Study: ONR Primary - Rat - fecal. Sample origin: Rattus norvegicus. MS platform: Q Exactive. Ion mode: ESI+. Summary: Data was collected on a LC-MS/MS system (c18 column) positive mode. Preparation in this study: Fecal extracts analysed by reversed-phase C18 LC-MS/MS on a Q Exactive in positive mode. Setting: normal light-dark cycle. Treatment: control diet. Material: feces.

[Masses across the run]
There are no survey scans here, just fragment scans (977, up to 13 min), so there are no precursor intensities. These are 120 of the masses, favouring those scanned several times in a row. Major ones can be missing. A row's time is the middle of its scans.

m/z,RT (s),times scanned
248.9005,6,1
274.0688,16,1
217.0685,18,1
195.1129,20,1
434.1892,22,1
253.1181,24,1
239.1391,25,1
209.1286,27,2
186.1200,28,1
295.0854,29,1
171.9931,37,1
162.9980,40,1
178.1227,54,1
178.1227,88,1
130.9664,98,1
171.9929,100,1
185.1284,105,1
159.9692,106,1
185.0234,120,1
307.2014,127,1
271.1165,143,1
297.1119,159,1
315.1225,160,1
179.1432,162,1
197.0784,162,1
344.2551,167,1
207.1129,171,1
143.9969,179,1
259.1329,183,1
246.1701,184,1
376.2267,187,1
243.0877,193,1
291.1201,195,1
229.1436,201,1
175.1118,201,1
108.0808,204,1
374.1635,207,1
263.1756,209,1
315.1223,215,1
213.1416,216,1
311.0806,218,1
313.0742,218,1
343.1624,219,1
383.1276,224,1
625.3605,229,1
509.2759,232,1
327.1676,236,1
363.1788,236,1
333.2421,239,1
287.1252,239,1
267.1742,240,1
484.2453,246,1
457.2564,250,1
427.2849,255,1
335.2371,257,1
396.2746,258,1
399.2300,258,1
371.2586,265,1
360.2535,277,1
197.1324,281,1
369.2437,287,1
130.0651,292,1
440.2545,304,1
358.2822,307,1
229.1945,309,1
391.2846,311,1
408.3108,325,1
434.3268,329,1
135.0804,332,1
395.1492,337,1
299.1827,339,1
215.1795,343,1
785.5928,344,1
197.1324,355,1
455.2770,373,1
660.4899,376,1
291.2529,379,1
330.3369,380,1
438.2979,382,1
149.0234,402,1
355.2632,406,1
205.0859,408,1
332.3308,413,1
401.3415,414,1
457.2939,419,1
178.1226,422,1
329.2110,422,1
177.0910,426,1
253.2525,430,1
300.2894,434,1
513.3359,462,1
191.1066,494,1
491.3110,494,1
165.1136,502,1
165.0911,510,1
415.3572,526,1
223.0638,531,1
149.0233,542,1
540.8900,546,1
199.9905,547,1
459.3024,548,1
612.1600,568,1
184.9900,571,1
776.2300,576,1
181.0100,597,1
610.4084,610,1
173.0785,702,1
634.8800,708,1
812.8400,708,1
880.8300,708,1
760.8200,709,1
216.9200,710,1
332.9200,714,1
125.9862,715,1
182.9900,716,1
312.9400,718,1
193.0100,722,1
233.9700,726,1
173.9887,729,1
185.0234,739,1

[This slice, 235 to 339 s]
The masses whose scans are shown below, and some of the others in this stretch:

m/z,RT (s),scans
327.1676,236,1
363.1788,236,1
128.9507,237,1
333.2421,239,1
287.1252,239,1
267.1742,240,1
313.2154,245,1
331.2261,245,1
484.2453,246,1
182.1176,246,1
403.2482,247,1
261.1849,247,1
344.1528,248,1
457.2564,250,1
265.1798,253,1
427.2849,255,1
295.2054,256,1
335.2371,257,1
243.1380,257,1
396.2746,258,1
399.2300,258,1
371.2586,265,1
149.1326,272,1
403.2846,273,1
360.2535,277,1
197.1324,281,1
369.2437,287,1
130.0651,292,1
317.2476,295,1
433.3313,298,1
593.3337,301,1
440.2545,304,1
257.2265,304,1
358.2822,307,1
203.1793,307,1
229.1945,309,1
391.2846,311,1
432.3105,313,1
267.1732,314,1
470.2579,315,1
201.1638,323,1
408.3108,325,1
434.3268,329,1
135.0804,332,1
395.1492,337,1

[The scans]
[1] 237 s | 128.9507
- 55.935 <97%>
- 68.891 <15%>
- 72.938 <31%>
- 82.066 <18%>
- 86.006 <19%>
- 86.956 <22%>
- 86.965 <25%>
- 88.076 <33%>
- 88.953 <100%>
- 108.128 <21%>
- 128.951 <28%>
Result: Probably not a sample metabolite as such: iron adduct ion, FeC2H3NO2+. This scan alone may not settle the call. (p = 0.95)

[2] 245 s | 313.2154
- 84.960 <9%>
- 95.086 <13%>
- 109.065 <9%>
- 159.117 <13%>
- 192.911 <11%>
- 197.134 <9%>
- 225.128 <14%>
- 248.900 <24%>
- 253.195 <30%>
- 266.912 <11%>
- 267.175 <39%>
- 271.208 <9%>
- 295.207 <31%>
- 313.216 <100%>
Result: Tentative composition C21H29O2+. (p = 0.84). Class: Steroids and steroid derivatives.
Candidates for C21H30O3 [M+H-H2O]+, with the chance of each: 0.10 Bezisterim, C#CC1(O)CCC2C3C(O)C=C4CC(O)CCC4(C)C3CCC21C; 0.90 none of these
Peaks: 313.216: precursor; 295.207: C21H27O+ loss of H2O; 267.175: C19H23O+ loss of C2H6O; 253.195: C19H25+ loss of C2H4O2; 225.128: C16H17O+ loss of C5H12O; 159.117: C12H15+; 109.065: C7H9O+; 95.086: C7H11+

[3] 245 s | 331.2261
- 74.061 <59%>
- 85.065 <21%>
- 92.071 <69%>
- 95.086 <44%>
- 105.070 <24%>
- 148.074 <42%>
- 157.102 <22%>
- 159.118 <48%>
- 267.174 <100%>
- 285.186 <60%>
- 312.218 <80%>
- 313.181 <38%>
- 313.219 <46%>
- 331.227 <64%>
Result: The ion is C21H31O3+. (p = 0.96).
Candidates, with the chance of each: 0.25 Bezisterim, C#CC1(O)CCC2C3C(O)C=C4CC(O)CCC4(C)C3CCC21C as [M+H]+; 0.04 CC(=O)C1(O)CCC2C3CCC4CC(O)CCC4(C)C3C(=O)CC21C as [M+H-H2O]+; 0.71 none of these
Peaks: 331.227: precursor; 285.186: C19H25O2+ loss of C2H6O; 267.174: C19H23O+; 159.118: C12H15+; 157.102: C12H13+; 105.070: C8H9+; 95.086: C7H11+; 85.065: C5H9O+

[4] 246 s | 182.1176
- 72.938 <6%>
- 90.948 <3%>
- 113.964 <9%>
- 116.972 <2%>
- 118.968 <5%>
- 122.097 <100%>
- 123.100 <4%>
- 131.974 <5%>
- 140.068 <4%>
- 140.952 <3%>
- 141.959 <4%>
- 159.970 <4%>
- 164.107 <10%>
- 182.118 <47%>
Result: Likely formula C10H15NO2 ([M+H]+, ion C10H16NO2+). This scan alone may not settle the call. (p = 0.91).
Peaks: 182.118: precursor; 164.107: C10H14NO+ loss of H2O; 122.097: C8H12N+ loss of C2H4O2

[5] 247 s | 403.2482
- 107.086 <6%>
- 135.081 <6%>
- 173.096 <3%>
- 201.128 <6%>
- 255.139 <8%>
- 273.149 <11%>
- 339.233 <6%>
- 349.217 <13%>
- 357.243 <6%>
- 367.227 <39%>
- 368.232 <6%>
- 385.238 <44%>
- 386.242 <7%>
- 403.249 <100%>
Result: The ion is C24H35O5+. (p = 1.00). Class: Steroids and steroid derivatives.
Peaks: 403.249: precursor; 385.238: C24H33O4+ loss of H2O; 367.227: C24H31O3+ loss of 2 H2O; 357.243: C23H33O3+ loss of CH2O2; 349.217: C24H29O2+ loss of 3 H2O; 339.233: C23H31O2+ loss of CH2O2 + H2O; 273.149: C17H21O3+; 255.139: C17H19O2+; 201.128: C14H17O+; 173.096: C12H13O+; 135.081: C9H11O+; 107.086: C8H11+

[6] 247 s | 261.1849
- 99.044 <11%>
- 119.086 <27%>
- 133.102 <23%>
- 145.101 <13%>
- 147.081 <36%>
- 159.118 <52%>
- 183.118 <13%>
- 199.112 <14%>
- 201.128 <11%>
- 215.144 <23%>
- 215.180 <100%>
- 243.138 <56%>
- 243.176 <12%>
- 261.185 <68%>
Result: Likely formula C17H24O2 ([M+H]+, ion C17H25O2+). (p = 0.89).
Peaks: 261.185: precursor; 243.176: C17H23O+ loss of H2O; 215.180: C16H23+ loss of CH2O2; 215.144: C15H19O+ loss of C2H6O; 201.128: C14H17O+ loss of C3H8O; 199.112: C14H15O+; 183.118: C14H15+; 159.118: C12H15+; 147.081: C10H11O+; 145.101: C11H13+; 133.102: C10H13+; 119.086: C9H11+; 99.044: C5H7O2+

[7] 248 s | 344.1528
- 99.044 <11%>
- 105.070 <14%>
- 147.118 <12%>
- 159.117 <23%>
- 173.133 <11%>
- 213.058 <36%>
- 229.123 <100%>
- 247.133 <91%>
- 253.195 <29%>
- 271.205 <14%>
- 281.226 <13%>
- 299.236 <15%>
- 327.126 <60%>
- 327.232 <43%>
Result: Likely formula C16H22O5S ([M+NH4]+, ion C16H26NO5S+). (p = 0.96).
Peaks: 327.126: C16H23O5S+ loss of NH3; 247.133: C15H19O3+; 229.123: C15H17O2+; 213.058: C10H13O3S+; 173.133: C13H17+; 159.117: C12H15+; 147.118: C11H15+; 105.070: C8H9+; 99.044: C5H7O2+

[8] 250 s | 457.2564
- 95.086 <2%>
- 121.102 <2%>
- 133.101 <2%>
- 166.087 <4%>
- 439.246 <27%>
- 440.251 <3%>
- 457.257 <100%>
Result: Likely formula C25H38O6 ([M+Na]+, ion C25H38NaO6+). (p = 0.91). Class: Prenol lipids.
Peaks: 457.257: precursor; 439.246: C25H36NaO5+ loss of H2O; 133.101: C10H13+; 121.102: C9H13+; 95.086: C7H11+

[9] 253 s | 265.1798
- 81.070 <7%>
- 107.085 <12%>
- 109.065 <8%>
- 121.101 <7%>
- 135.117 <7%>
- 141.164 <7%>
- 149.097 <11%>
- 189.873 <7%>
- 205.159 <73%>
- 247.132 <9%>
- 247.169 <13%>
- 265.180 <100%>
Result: The ion is C16H25O3+. (p = 1.00).
Peaks: 265.180: precursor; 247.169: C16H23O2+ loss of H2O; 205.159: C14H21O+ loss of C2H4O2; 149.097: C10H13O+; 141.164: C10H21+; 135.117: C10H15+; 121.101: C9H13+; 109.065: C7H9O+; 107.085: C8H11+; 81.070: C6H9+

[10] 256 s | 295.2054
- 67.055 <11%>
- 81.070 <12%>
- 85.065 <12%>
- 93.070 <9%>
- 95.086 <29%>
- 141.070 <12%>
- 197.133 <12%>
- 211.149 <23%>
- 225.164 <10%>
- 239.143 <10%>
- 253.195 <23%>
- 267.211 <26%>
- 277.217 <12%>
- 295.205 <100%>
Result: The ion is C21H27O+. (p = 0.92).
Peaks: 295.205: precursor; 267.211: C20H27+ loss of CO; 253.195: C19H25+ loss of C2H2O; 239.143: C17H19O+ loss of C4H8; 225.164: C17H21+ loss of C4H6O; 211.149: C16H19+ loss of C5H8O; 197.133: C15H17+ loss of C6H10O; 141.070: C11H9+; 95.086: C7H11+; 93.070: C7H9+; 85.065: C5H9O+; 81.070: C6H9+; 67.055: C5H7+

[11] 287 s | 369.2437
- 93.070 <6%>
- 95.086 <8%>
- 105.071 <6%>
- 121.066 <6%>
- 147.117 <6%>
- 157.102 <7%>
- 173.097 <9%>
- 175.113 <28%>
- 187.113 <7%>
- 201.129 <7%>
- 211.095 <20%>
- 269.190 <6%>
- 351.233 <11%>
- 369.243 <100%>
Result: Tentative composition C24H33O3+. This scan alone may not settle the call. (p = 0.88).
Peaks: 369.243: precursor; 351.233: C24H31O2+ loss of H2O; 269.190: C19H25O+; 175.113: C12H15O+; 173.097: C12H13O+; 157.102: C12H13+; 147.117: C11H15+; 121.066: C8H9O+; 105.071: C8H9+; 95.086: C7H11+; 93.070: C7H9+

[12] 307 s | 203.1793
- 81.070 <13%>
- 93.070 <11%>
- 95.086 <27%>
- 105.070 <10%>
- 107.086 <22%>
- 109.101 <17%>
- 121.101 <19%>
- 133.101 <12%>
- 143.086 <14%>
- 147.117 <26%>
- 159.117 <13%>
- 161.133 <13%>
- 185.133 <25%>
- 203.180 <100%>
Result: The ion is C15H23+. (p = 1.00).
Peaks: 203.180: precursor; 161.133: C12H17+ loss of C3H6; 159.117: C12H15+ loss of C3H8; 147.117: C11H15+ loss of C4H8; 133.101: C10H13+ loss of C5H10; 121.101: C9H13+ loss of C6H10; 109.101: C8H13+ loss of C7H10; 107.086: C8H11+ loss of C7H12; 105.070: C8H9+ loss of C7H14; 95.086: C7H11+; 93.070: C7H9+; 81.070: C6H9+

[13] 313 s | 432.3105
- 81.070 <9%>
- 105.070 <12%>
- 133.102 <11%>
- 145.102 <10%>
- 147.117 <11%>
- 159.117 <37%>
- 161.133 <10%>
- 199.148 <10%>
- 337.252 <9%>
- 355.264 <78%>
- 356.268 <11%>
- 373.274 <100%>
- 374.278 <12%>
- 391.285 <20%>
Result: The ion is C26H42NO4+. This ion alone may not settle the call. (p = 0.97).
Peaks: 391.285: C24H39O4+ loss of C2H3N; 373.274: C24H37O3+ loss of C2H5NO; 355.264: C24H35O2+ loss of C2H7NO2; 337.252: C24H33O+; 199.148: C15H19+; 161.133: C12H17+; 159.117: C12H15+; 147.117: C11H15+; 145.102: C11H13+; 133.102: C10H13+; 105.070: C8H9+; 81.070: C6H9+

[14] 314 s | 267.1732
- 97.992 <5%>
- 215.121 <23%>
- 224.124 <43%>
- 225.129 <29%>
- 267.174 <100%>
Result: Tentative composition C19H23O+. This scan alone may not settle the call.

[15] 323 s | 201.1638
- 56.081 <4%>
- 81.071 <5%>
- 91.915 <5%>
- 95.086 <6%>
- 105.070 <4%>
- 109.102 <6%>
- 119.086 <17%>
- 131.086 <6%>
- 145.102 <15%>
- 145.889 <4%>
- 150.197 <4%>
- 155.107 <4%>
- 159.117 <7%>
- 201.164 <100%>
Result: The ion is C15H21+. (p = 0.99).
Peaks: 201.164: precursor; 159.117: C12H15+ loss of C3H6; 145.102: C11H13+ loss of C4H8; 131.086: C10H11+ loss of C5H10; 119.086: C9H11+ loss of C6H10; 109.102: C8H13+ loss of C7H8; 105.070: C8H9+ loss of C7H12; 95.086: C7H11+; 81.071: C6H9+

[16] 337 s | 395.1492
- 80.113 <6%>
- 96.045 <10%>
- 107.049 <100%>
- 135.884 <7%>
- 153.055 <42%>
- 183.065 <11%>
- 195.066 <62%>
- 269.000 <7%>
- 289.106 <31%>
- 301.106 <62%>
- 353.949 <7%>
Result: The ion is C23H23O6+. (p = 1.00). Class: Diarylheptanoids.
Peaks: 301.106: C17H17O5+ loss of C6H6O; 289.106: C16H17O5+; 195.066: C10H11O4+; 183.065: C9H11O4+; 153.055: C8H9O3+; 107.049: C7H7O+

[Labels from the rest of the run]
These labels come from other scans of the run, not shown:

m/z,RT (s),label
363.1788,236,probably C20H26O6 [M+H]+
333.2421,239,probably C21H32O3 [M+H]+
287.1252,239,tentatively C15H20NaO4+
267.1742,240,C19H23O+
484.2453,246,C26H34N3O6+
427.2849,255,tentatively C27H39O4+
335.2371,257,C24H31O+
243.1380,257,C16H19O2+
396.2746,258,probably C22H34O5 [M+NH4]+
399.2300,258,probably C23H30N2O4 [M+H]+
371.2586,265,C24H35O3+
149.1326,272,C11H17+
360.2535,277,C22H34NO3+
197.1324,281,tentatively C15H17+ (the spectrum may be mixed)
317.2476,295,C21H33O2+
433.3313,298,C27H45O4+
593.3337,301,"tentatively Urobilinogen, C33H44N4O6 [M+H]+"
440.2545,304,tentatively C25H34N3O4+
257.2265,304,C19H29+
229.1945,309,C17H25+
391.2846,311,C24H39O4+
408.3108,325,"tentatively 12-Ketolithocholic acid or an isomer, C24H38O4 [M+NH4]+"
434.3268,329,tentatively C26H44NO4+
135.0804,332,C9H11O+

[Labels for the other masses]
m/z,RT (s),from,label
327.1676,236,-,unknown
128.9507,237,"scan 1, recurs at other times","probably an iron adduct ion (perhaps background, or a peak's tail)"
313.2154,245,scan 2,tentatively C21H29O2+
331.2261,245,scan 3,C21H31O3+
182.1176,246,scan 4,probably C10H15NO2 [M+H]+
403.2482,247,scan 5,C24H35O5+
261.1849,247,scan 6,probably C17H24O2 [M+H]+
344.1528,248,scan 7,probably C16H22O5S [M+NH4]+
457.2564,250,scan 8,probably C25H38O6 [M+Na]+
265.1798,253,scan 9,C16H25O3+
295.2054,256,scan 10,C21H27O+
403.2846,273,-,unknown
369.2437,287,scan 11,tentatively C24H33O3+
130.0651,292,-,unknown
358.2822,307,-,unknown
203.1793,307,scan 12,C15H23+
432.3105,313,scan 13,probably C26H42NO4+
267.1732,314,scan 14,tentatively C19H23O+
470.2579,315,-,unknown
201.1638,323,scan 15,C15H21+
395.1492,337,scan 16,C23H23O6+